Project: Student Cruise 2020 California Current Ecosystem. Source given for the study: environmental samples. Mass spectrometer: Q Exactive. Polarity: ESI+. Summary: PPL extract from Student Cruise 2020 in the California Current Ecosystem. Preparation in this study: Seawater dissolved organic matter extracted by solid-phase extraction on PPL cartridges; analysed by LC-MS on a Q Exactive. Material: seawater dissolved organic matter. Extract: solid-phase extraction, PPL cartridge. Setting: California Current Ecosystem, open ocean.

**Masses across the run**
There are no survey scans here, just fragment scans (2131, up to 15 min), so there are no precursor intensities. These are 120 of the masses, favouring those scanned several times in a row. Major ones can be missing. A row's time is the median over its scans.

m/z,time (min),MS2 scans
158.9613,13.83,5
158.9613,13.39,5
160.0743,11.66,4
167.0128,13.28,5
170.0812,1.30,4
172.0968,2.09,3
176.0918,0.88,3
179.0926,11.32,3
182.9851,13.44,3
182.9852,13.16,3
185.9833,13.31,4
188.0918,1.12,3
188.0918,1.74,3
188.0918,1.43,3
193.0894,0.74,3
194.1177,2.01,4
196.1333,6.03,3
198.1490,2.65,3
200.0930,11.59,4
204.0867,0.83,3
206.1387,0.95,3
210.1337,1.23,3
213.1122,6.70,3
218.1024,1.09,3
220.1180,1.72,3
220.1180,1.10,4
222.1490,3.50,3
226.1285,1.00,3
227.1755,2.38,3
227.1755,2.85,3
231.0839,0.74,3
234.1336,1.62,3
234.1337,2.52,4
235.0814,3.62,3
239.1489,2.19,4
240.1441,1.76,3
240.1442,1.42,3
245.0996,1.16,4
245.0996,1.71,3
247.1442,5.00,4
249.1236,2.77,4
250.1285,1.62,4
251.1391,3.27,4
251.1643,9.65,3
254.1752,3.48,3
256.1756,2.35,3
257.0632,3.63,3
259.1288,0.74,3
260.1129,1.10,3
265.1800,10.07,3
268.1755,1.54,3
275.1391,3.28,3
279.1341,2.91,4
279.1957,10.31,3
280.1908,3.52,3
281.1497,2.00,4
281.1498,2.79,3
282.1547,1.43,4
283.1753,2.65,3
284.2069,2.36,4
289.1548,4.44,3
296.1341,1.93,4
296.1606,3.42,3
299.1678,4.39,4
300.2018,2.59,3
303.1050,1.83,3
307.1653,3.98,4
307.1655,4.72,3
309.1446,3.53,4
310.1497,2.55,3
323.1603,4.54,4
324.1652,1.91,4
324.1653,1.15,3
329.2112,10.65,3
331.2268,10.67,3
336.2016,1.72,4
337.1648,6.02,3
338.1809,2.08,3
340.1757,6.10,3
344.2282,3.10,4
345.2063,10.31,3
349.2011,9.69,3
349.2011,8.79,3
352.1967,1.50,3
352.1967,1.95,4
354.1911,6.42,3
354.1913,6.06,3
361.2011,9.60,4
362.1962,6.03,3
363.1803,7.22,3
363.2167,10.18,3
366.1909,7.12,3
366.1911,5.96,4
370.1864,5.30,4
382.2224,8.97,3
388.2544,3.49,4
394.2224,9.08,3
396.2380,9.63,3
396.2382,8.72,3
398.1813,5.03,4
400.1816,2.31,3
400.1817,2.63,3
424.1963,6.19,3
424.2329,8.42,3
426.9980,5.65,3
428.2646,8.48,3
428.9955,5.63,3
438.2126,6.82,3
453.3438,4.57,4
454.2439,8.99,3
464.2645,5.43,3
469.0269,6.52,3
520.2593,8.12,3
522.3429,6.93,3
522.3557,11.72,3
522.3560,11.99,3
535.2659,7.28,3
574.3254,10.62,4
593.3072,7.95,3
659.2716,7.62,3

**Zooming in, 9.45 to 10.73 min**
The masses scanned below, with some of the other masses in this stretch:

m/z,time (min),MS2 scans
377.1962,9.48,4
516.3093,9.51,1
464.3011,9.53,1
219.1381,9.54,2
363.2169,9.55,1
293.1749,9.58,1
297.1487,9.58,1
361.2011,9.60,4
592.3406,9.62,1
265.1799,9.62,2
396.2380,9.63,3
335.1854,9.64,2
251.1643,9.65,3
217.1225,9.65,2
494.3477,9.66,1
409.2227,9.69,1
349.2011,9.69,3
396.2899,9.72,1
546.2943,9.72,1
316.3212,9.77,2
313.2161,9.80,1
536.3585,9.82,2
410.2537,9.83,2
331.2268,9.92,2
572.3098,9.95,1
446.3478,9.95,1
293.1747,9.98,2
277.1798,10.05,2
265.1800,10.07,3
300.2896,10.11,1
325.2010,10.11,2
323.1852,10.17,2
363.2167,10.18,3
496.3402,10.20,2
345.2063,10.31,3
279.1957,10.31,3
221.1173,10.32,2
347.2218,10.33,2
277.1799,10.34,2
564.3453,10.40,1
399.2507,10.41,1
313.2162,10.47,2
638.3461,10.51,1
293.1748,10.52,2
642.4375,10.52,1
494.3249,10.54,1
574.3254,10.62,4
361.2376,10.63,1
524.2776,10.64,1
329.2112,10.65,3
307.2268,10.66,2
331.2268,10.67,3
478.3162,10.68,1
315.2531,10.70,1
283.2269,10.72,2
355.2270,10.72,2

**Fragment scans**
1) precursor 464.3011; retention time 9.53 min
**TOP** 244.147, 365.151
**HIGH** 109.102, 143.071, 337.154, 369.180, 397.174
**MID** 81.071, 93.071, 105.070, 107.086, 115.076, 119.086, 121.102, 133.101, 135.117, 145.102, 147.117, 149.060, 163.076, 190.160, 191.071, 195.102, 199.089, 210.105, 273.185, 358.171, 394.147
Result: Ion formula C26H42NO6+; adduct and structure open.
Peaks: 337.154 C17H23NO6+• | 273.185 C18H25O2+ | 244.147 C16H20O2+• | 210.105 C15H14O+• | 195.102 C11H15O3+ | 191.071 C11H11O3+ | 190.160 C13H20N+ | 163.076 C10H11O2+ | 149.060 C9H9O2+ | 147.117 C11H15+ | 143.071 C7H11O3+ | 135.117 C10H15+ | 121.102 C9H13+ | 119.086 C9H11+ | 115.076 C6H11O2+ | 109.102 C8H13+ | 107.086 C8H11+ | 105.070 C8H9+ | 93.071 C7H9+ | 81.071 C6H9+

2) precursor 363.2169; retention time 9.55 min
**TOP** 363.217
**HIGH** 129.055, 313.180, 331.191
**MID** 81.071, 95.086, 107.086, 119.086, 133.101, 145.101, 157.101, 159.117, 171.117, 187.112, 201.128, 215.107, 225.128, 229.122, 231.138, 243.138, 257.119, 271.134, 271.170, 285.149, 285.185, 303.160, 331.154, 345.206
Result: Ion formula C21H31O5+; adduct and structure open.
Peaks: 363.217 C21H31O5+ (precursor) | 345.206 C21H29O4+ loss of H2O | 331.191 C20H27O4+ loss of CH4O | 313.180 C20H25O3+ | 303.160 C18H23O4+ loss of C3H8O | 285.149 C18H21O3+ | 271.170 C18H23O2+ loss of C3H8O3 | 243.138 C16H19O2+ | 231.138 C15H19O2+ | 229.122 C15H17O2+ | 215.107 C14H15O2+ | 201.128 C14H17O+ | 187.112 C13H15O+ | 171.117 C13H15+ | 159.117 C12H15+ | 157.101 C12H13+ | 129.055 C6H9O3+ | 119.086 C9H11+ | 107.086 C8H11+ | 95.086 C7H11+ | 81.071 C6H9+

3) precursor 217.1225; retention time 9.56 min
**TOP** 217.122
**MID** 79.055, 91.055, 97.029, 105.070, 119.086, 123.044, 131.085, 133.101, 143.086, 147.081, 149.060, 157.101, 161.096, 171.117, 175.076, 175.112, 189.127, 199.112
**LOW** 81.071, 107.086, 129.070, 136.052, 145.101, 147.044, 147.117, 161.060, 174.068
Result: Ion formula C14H17O2+; adduct and structure open.
Peaks: 217.122 C14H17O2+ (precursor) | 199.112 C14H15O+ loss of H2O | 189.127 C13H17O+ loss of CO | 175.112 C12H15O+ loss of C2H2O | 175.076 C11H11O2+ loss of C3H6 | 174.068 C11H10O2+• | 171.117 C13H15+ loss of CH2O2 | 161.096 C11H13O+ loss of C3H4O | 161.060 C10H9O2+ loss of C4H8 | 157.101 C12H13+ loss of C2H4O2 | 149.060 C9H9O2+ loss of C5H8 | 147.117 C11H15+ loss of C3H2O2 | 147.081 C10H11O+ loss of C4H6O | 147.044 C9H7O2+ loss of C5H10 | 143.086 C11H11+ loss of C3H6O2 | 136.052 C8H8O2+• | 131.085 C10H11+ loss of C4H6O2 | 129.070 C10H9+ loss of C4H8O2 | 123.044 C7H7O2+ loss of C7H10 | 119.086 C9H11+ loss of C5H6O2 | 107.086 C8H11+ | 105.070 C8H9+ | 97.029 C5H5O2+ | 91.055 C7H7+ | 81.071 C6H9+ | 79.055 C6H7+

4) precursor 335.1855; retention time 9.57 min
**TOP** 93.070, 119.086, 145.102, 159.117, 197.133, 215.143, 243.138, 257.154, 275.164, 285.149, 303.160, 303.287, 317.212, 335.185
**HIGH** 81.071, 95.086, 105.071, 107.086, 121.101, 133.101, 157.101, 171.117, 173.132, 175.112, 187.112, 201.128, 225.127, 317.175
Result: Ion formula C19H27O5+; adduct and structure open.
Peaks: 335.185 C19H27O5+ (precursor) | 317.175 C19H25O4+ loss of H2O | 303.160 C18H23O4+ loss of CH4O | 285.149 C18H21O3+ | 275.164 C17H23O3+ loss of C2H4O2 | 257.154 C17H21O2+ loss of C2H6O3 | 243.138 C16H19O2+ loss of C3H8O3 | 201.128 C14H17O+ | 197.133 C15H17+ | 187.112 C13H15O+ | 175.112 C12H15O+ | 173.132 C13H17+ | 171.117 C13H15+ | 159.117 C12H15+ | 157.101 C12H13+ | 121.101 C9H13+ | 119.086 C9H11+ | 107.086 C8H11+ | 105.071 C8H9+ | 95.086 C7H11+ | 93.070 C7H9+ | 81.071 C6H9+

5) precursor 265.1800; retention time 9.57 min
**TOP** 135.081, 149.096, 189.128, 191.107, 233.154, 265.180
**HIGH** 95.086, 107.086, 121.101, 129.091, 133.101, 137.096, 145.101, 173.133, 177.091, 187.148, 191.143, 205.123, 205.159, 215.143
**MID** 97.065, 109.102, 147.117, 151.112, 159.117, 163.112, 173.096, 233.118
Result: Ion formula C16H25O3+; adduct and structure open.
Peaks: 265.180 C16H25O3+ (precursor) | 233.154 C15H21O2+ loss of CH4O | 215.143 C15H19O+ | 205.159 C14H21O+ loss of C2H4O2 | 205.123 C13H17O2+ loss of C3H8O | 191.143 C13H19O+ loss of C3H6O2 | 191.107 C12H15O2+ loss of C4H10O | 189.128 C13H17O+ loss of C3H8O2 | 187.148 C14H19+ loss of C2H6O3 | 177.091 C11H13O2+ loss of C5H12O | 173.133 C13H17+ loss of C3H8O3 | 163.112 C11H15O+ | 159.117 C12H15+ | 151.112 C10H15O+ | 149.096 C10H13O+ | 147.117 C11H15+ | 137.096 C9H13O+ | 135.081 C9H11O+ | 129.091 C7H13O2+ | 121.101 C9H13+ | 109.102 C8H13+ | 107.086 C8H11+ | 97.065 C6H9O+ | 95.086 C7H11+

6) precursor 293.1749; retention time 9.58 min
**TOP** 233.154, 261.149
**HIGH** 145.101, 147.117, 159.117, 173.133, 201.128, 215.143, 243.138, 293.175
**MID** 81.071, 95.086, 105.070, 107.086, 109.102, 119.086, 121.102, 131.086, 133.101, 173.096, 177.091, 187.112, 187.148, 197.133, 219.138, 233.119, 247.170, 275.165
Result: Ion formula C17H25O4+; adduct and structure open.
Peaks: 293.175 C17H25O4+ (precursor) | 275.165 C17H23O3+ loss of H2O | 261.149 C16H21O3+ loss of CH4O | 247.170 C16H23O2+ loss of CH2O2 | 243.138 C16H19O2+ | 233.154 C15H21O2+ loss of C2H4O2 | 233.119 C14H17O3+ loss of C3H8O | 215.143 C15H19O+ loss of C2H6O3 | 201.128 C14H17O+ loss of C3H8O3 | 197.133 C15H17+ | 187.148 C14H19+ | 187.112 C13H15O+ | 177.091 C11H13O2+ | 173.133 C13H17+ | 173.096 C12H13O+ | 159.117 C12H15+ | 147.117 C11H15+ | 131.086 C10H11+ | 121.102 C9H13+ | 119.086 C9H11+ | 109.102 C8H13+ | 107.086 C8H11+ | 105.070 C8H9+ | 95.086 C7H11+ | 81.071 C6H9+

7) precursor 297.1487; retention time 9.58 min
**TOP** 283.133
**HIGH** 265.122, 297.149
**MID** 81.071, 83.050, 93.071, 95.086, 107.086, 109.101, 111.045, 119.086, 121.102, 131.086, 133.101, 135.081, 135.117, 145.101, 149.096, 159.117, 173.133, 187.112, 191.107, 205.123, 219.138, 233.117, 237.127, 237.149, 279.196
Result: Best ion formula, uncertain: C19H21O3+.
Peaks: 297.149 C19H21O3+ (precursor) | 233.117 C14H17O3+ loss of C5H4 | 205.123 C13H17O2+ loss of C6H4O | 191.107 C12H15O2+ | 187.112 C13H15O+ | 173.133 C13H17+ | 159.117 C12H15+ | 149.096 C10H13O+ | 135.117 C10H15+ | 135.081 C9H11O+ | 131.086 C10H11+ | 121.102 C9H13+ | 119.086 C9H11+ | 111.045 C6H7O2+ | 109.101 C8H13+ | 107.086 C8H11+ | 95.086 C7H11+ | 93.071 C7H9+ | 83.050 C5H7O+ | 81.071 C6H9+

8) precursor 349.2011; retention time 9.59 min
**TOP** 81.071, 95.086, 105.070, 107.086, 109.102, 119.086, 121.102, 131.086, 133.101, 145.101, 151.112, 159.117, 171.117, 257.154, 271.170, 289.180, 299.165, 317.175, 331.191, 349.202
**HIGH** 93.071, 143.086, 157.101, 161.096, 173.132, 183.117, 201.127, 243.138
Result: Ion formula C20H29O5+; adduct and structure open.
Peaks: 349.202 C20H29O5+ (precursor) | 331.191 C20H27O4+ loss of H2O | 317.175 C19H25O4+ loss of CH4O | 299.165 C19H23O3+ | 289.180 C18H25O3+ loss of C2H4O2 | 271.170 C18H23O2+ loss of C2H6O3 | 257.154 C17H21O2+ loss of C3H8O3 | 243.138 C16H19O2+ | 201.127 C14H17O+ | 183.117 C14H15+ | 173.132 C13H17+ | 171.117 C13H15+ | 161.096 C11H13O+ | 159.117 C12H15+ | 157.101 C12H13+ | 151.112 C10H15O+ | 143.086 C11H11+ | 131.086 C10H11+ | 121.102 C9H13+ | 119.086 C9H11+ | 109.102 C8H13+ | 107.086 C8H11+ | 105.070 C8H9+ | 95.086 C7H11+ | 93.071 C7H9+ | 81.071 C6H9+

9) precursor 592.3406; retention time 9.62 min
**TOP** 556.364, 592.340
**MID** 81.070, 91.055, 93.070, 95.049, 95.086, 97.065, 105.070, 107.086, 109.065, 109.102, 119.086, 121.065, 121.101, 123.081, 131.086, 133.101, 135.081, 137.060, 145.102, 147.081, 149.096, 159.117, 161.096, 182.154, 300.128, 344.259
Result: Fragments with one fitting formula: 149.096 C10H13O+, 135.081 C9H11O+, 131.086 C10H11+, 123.081 C8H11O+, 121.101 C9H13+, 121.065 C8H9O+, 119.086 C9H11+, 109.102 C8H13+, 109.065 C7H9O+, 107.086 C8H11+, 105.070 C8H9+, 97.065 C6H9O+, 95.086 C7H11+, 95.049 C6H7O+, 93.070 C7H9+, 91.055 C7H7+, 81.070 C6H9+. Formula: undetermined. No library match.

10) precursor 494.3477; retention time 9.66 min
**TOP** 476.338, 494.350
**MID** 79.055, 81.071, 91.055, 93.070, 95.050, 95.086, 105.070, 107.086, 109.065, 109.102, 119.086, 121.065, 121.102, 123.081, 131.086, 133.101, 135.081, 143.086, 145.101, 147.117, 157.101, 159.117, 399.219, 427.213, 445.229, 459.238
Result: Ion formula C28H48NO6+; adduct and structure open.
Peaks: 494.350 C28H48NO6+ (precursor) | 476.338 C28H46NO5+ loss of H2O | 159.117 C12H15+ | 157.101 C12H13+ | 147.117 C11H15+ | 143.086 C11H11+ | 135.081 C9H11O+ | 131.086 C10H11+ | 123.081 C8H11O+ | 121.102 C9H13+ | 121.065 C8H9O+ | 119.086 C9H11+ | 109.102 C8H13+ | 109.065 C7H9O+ | 107.086 C8H11+ | 105.070 C8H9+ | 95.086 C7H11+ | 95.050 C6H7O+ | 93.070 C7H9+ | 91.055 C7H7+ | 81.071 C6H9+ | 79.055 C6H7+

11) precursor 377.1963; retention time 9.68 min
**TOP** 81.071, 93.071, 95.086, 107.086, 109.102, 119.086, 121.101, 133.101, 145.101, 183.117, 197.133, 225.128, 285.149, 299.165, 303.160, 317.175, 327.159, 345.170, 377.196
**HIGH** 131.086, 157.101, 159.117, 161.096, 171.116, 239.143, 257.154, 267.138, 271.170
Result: C21H29O6+; most likely C21H28O6 as [M+H]+. No structure assigned. Likely class: Prenol lipids.
Peaks: 377.196 C21H29O6+ (precursor) | 345.170 C20H25O5+ loss of CH4O | 327.159 C20H23O4+ | 303.160 C18H23O4+ loss of C3H6O2 | 299.165 C19H23O3+ loss of C2H6O3 | 285.149 C18H21O3+ loss of C3H8O3 | 271.170 C18H23O2+ | 267.138 C18H19O2+ | 257.154 C17H21O2+ | 239.143 C17H19O+ | 225.128 C16H17O+ | 197.133 C15H17+ | 183.117 C14H15+ | 171.116 C13H15+ | 161.096 C11H13O+ | 159.117 C12H15+ | 157.101 C12H13+ | 131.086 C10H11+ | 121.101 C9H13+ | 119.086 C9H11+ | 109.102 C8H13+ | 107.086 C8H11+ | 95.086 C7H11+ | 93.071 C7H9+ | 81.071 C6H9+

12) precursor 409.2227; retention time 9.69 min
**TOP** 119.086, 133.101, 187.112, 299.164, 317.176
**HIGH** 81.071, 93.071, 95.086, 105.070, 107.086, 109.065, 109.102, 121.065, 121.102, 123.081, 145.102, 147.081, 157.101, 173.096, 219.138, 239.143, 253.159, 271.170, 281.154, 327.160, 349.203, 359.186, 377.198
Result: C22H33O7+; most likely C22H32O7 as [M+H]+. No structure assigned.
Peaks: 377.198 C21H29O6+ loss of CH4O | 359.186 C21H27O5+ | 349.203 C20H29O5+ loss of C2H4O2 | 327.160 C20H23O4+ | 317.176 C19H25O4+ loss of C3H8O3 | 281.154 C19H21O2+ | 271.170 C18H23O2+ | 219.138 C14H19O2+ | 187.112 C13H15O+ | 173.096 C12H13O+ | 157.101 C12H13+ | 147.081 C10H11O+ | 123.081 C8H11O+ | 121.102 C9H13+ | 121.065 C8H9O+ | 119.086 C9H11+ | 109.102 C8H13+ | 109.065 C7H9O+ | 107.086 C8H11+ | 105.070 C8H9+ | 95.086 C7H11+ | 93.071 C7H9+ | 81.071 C6H9+

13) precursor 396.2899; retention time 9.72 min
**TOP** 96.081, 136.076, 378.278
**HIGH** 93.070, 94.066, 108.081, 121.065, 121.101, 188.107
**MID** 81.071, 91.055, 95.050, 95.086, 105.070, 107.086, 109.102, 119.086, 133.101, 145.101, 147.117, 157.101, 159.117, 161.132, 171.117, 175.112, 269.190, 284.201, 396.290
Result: Ion formula C26H38NO2+; adduct and structure open.
Peaks: 396.290 C26H38NO2+ (precursor) | 284.201 C19H26NO+ | 188.107 C12H14NO+ | 175.112 C12H15O+ | 171.117 C13H15+ | 161.132 C12H17+ | 159.117 C12H15+ | 157.101 C12H13+ | 147.117 C11H15+ | 136.076 C8H10NO+ | 121.101 C9H13+ | 121.065 C8H9O+ | 119.086 C9H11+ | 109.102 C8H13+ | 108.081 C7H10N+ | 107.086 C8H11+ | 105.070 C8H9+ | 96.081 C6H10N+ | 95.086 C7H11+ | 95.050 C6H7O+ | 94.066 C6H8N+ | 93.070 C7H9+ | 91.055 C7H7+ | 81.071 C6H9+

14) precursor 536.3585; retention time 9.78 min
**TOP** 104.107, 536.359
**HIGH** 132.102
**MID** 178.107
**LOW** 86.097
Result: Best ion formula, uncertain: C30H50NO7+. This scan alone may not settle the call.
Peaks: 536.359 C30H50NO7+ (precursor) | 178.107 C7H16NO4+ | 132.102 C6H14NO2+ | 104.107 C5H14NO+ | 86.097 C5H12N+

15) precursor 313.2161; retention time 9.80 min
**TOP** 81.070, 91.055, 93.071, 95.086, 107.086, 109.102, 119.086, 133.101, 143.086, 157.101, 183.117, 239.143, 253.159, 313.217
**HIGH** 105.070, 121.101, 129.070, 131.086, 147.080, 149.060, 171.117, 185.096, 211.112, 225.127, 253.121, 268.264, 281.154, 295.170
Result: Ion formula C21H29O2+; adduct and structure open.
Peaks: 313.217 C21H29O2+ (precursor) | 253.159 C18H21O+ loss of C3H8O | 239.143 C17H19O+ loss of C4H10O | 211.112 C15H15O+ | 185.096 C13H13O+ | 183.117 C14H15+ | 171.117 C13H15+ | 157.101 C12H13+ | 149.060 C9H9O2+ | 147.080 C10H11O+ | 143.086 C11H11+ | 131.086 C10H11+ | 129.070 C10H9+ | 121.101 C9H13+ | 119.086 C9H11+ | 109.102 C8H13+ | 107.086 C8H11+ | 105.070 C8H9+ | 95.086 C7H11+ | 93.071 C7H9+ | 91.055 C7H7+ | 81.070 C6H9+
Candidates, with the chance of each: dydrogesterone, CC(=O)C1CCC2C3C=CC4=CC(=O)CCC4(C)C3CCC12C as [M+H]+, p=0.45 | CC=C(C)C1C(C)=CC2C(O)CCC(C)C2C1=CC=CCC(=O)O as [M+H-H2O]+, p=0.03 | not listed, p=0.52

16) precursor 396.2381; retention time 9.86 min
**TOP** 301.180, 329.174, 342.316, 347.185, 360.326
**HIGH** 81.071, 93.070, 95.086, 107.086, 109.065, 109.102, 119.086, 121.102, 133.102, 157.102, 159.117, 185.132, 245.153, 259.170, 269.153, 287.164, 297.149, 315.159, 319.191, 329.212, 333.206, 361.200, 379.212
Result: C21H34NO6+; most likely C21H30O6 as [M+NH4]+. No structure assigned.
Peaks: 333.206 C20H29O4+ loss of CH5NO2 | 319.191 C19H27O4+ loss of C2H7NO2 | 315.159 C19H23O4+ | 301.180 C19H25O3+ | 297.149 C19H21O3+ | 287.164 C18H23O3+ | 259.170 C17H23O2+ | 185.132 C14H17+ | 159.117 C12H15+ | 157.102 C12H13+ | 121.102 C9H13+ | 119.086 C9H11+ | 109.102 C8H13+ | 109.065 C7H9O+ | 107.086 C8H11+ | 95.086 C7H11+ | 93.070 C7H9+ | 81.071 C6H9+
Candidates for C21H30O6 [M+NH4]+, with the chance of each: Javanicin A, COC1=CCC2CC3OC(=O)CC4C(C)C(OC)C(O)C(C2(C)C1=O)C34C, p=0.06 | COC(=O)C1C2C(C)(C(=O)OC)CCCC2(C)C2CCC3(C)CC12OC3=O, p=0.04 | not listed, p=0.90

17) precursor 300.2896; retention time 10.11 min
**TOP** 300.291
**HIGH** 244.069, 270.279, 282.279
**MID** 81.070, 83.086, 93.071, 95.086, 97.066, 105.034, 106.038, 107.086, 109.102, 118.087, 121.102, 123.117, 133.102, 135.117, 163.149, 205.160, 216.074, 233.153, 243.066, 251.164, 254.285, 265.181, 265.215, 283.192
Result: Ion formula C18H38NO2+; adduct and structure open.

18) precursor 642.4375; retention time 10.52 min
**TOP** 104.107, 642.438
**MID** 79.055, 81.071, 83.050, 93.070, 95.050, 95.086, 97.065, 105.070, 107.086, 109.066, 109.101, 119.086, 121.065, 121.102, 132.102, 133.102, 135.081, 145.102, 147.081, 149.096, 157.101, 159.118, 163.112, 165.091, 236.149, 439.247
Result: Tentative formulas, best first: C38H60NO7+ 0.56. Top candidate: [M+H]+ of C38H59NO7. Assuming C38H60NO7+: assigned ions: 236.149 C10H22NO5+, 165.091 C10H13O2+, 163.112 C11H15O+, 159.118 C12H15+, 157.101 C12H13+, 149.096 C10H13O+, 147.081 C10H11O+, 135.081 C9H11O+, 132.102 C6H14NO2+, 121.102 C9H13+, 121.065 C8H9O+, 119.086 C9H11+, 109.101 C8H13+, 109.066 C7H9O+, 107.086 C8H11+, 105.070 C8H9+, 104.107 C5H14NO+, 97.065 C6H9O+, 95.086 C7H11+, 95.050 C6H7O+, 93.070 C7H9+, 83.050 C5H7O+, 81.071 C6H9+, 79.055 C6H7+. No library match.

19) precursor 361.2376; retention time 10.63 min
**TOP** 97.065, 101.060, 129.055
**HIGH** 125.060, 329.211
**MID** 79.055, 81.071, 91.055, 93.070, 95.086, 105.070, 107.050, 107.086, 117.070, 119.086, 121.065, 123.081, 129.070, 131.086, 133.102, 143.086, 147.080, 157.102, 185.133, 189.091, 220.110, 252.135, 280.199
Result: C22H33O4+; most likely C22H32O4 as [M+H]+. No structure assigned.
Peaks: 220.110 C13H16O3+• | 189.091 C12H13O2+ | 185.133 C14H17+ | 157.102 C12H13+ | 147.080 C10H11O+ | 143.086 C11H11+ | 131.086 C10H11+ | 129.070 C10H9+ | 129.055 C6H9O3+ | 125.060 C7H9O2+ | 123.081 C8H11O+ | 121.065 C8H9O+ | 119.086 C9H11+ | 117.070 C9H9+ | 107.086 C8H11+ | 107.050 C7H7O+ | 105.070 C8H9+ | 101.060 C5H9O2+ | 97.065 C6H9O+ | 95.086 C7H11+ | 93.070 C7H9+ | 91.055 C7H7+ | 81.071 C6H9+ | 79.055 C6H7+

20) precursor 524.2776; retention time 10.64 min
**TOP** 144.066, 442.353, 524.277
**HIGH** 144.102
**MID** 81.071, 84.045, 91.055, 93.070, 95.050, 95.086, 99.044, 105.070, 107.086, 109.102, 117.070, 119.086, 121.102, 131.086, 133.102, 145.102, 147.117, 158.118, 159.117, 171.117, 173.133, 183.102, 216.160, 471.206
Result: Fragments with one fitting formula: 173.133 C13H17+, 159.117 C12H15+, 158.118 C8H16NO2+, 144.102 C7H14NO2+, 144.066 C6H10NO3+, 131.086 C10H11+, 121.102 C9H13+, 119.086 C9H11+, 117.070 C9H9+, 109.102 C8H13+, 107.086 C8H11+, 105.070 C8H9+, 99.044 C5H7O2+, 95.086 C7H11+, 95.050 C6H7O+, 93.070 C7H9+, 91.055 C7H7+, 84.045 C4H6NO+, 81.071 C6H9+. Formula: undetermined. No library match.

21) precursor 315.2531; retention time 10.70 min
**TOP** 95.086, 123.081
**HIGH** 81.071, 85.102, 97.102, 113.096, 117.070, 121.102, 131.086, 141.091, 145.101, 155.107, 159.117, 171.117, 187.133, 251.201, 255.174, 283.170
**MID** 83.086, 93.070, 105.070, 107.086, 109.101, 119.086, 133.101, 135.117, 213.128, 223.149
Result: C18H35O4+; most likely C18H34O4 as [M+H]+. No structure assigned.
Peaks: 251.201 C16H27O2+ | 187.133 C10H19O3+ | 171.117 C13H15+ | 159.117 C12H15+ | 155.107 C9H15O2+ | 141.091 C8H13O2+ | 135.117 C10H15+ | 131.086 C10H11+ | 123.081 C8H11O+ | 121.102 C9H13+ | 119.086 C9H11+ | 117.070 C9H9+ | 113.096 C7H13O+ | 109.101 C8H13+ | 107.086 C8H11+ | 105.070 C8H9+ | 97.102 C7H13+ | 95.086 C7H11+ | 93.070 C7H9+ | 85.102 C6H13+ | 83.086 C6H11+ | 81.071 C6H9+

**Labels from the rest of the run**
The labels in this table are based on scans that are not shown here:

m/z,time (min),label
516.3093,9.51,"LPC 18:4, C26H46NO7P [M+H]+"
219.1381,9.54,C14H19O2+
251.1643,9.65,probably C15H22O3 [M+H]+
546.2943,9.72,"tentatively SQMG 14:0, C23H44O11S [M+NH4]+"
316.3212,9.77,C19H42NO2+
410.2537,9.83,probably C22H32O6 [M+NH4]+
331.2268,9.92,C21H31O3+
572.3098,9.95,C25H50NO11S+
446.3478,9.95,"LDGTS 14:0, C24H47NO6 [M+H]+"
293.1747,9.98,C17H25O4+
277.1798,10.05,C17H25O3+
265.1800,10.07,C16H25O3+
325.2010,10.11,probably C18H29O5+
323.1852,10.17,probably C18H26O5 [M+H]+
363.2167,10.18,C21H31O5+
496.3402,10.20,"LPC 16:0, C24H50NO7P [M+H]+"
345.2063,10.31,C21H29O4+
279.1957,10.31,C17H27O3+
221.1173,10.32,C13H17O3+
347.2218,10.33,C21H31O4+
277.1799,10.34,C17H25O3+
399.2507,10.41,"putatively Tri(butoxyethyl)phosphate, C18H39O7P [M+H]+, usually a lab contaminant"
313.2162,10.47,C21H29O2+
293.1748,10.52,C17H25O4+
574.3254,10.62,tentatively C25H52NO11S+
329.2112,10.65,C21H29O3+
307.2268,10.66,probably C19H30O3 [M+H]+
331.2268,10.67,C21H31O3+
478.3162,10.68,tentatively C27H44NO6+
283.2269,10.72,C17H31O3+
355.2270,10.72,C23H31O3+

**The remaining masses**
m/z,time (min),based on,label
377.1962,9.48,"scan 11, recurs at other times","probably C21H28O6 [M+H]+ (perhaps background, or a peak's tail)"
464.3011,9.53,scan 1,C26H42NO6+
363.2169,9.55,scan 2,C21H31O5+
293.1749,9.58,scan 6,C17H25O4+
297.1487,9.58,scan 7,tentatively C19H21O3+
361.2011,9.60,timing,probably [M+H-H2O]+ of the molecule that gives 396.2380 (C21H30O6)
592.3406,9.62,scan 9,unknown
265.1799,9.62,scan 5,C16H25O3+
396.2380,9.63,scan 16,probably C21H30O6 [M+NH4]+
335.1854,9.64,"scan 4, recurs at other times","C19H27O5+ (perhaps background, or a peak's tail)"
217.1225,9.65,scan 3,C14H17O2+
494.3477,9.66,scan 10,C28H48NO6+
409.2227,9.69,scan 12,probably C22H32O7 [M+H]+
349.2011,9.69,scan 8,C20H29O5+
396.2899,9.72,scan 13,C26H38NO2+
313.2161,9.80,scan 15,C21H29O2+
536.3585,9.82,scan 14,tentatively C30H50NO7+
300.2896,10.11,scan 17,probably C18H38NO2+
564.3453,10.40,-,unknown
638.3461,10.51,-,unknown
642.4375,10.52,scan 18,unknown
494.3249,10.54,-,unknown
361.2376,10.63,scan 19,probably C22H32O4 [M+H]+
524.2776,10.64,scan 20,unknown
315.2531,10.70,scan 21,probably C18H34O4 [M+H]+

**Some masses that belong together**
- At 9.63 min, 2 masses probably come from one molecule, C21H30O6: 396.2380 [M+NH4]+ and 361.2011 [M+H-H2O]+.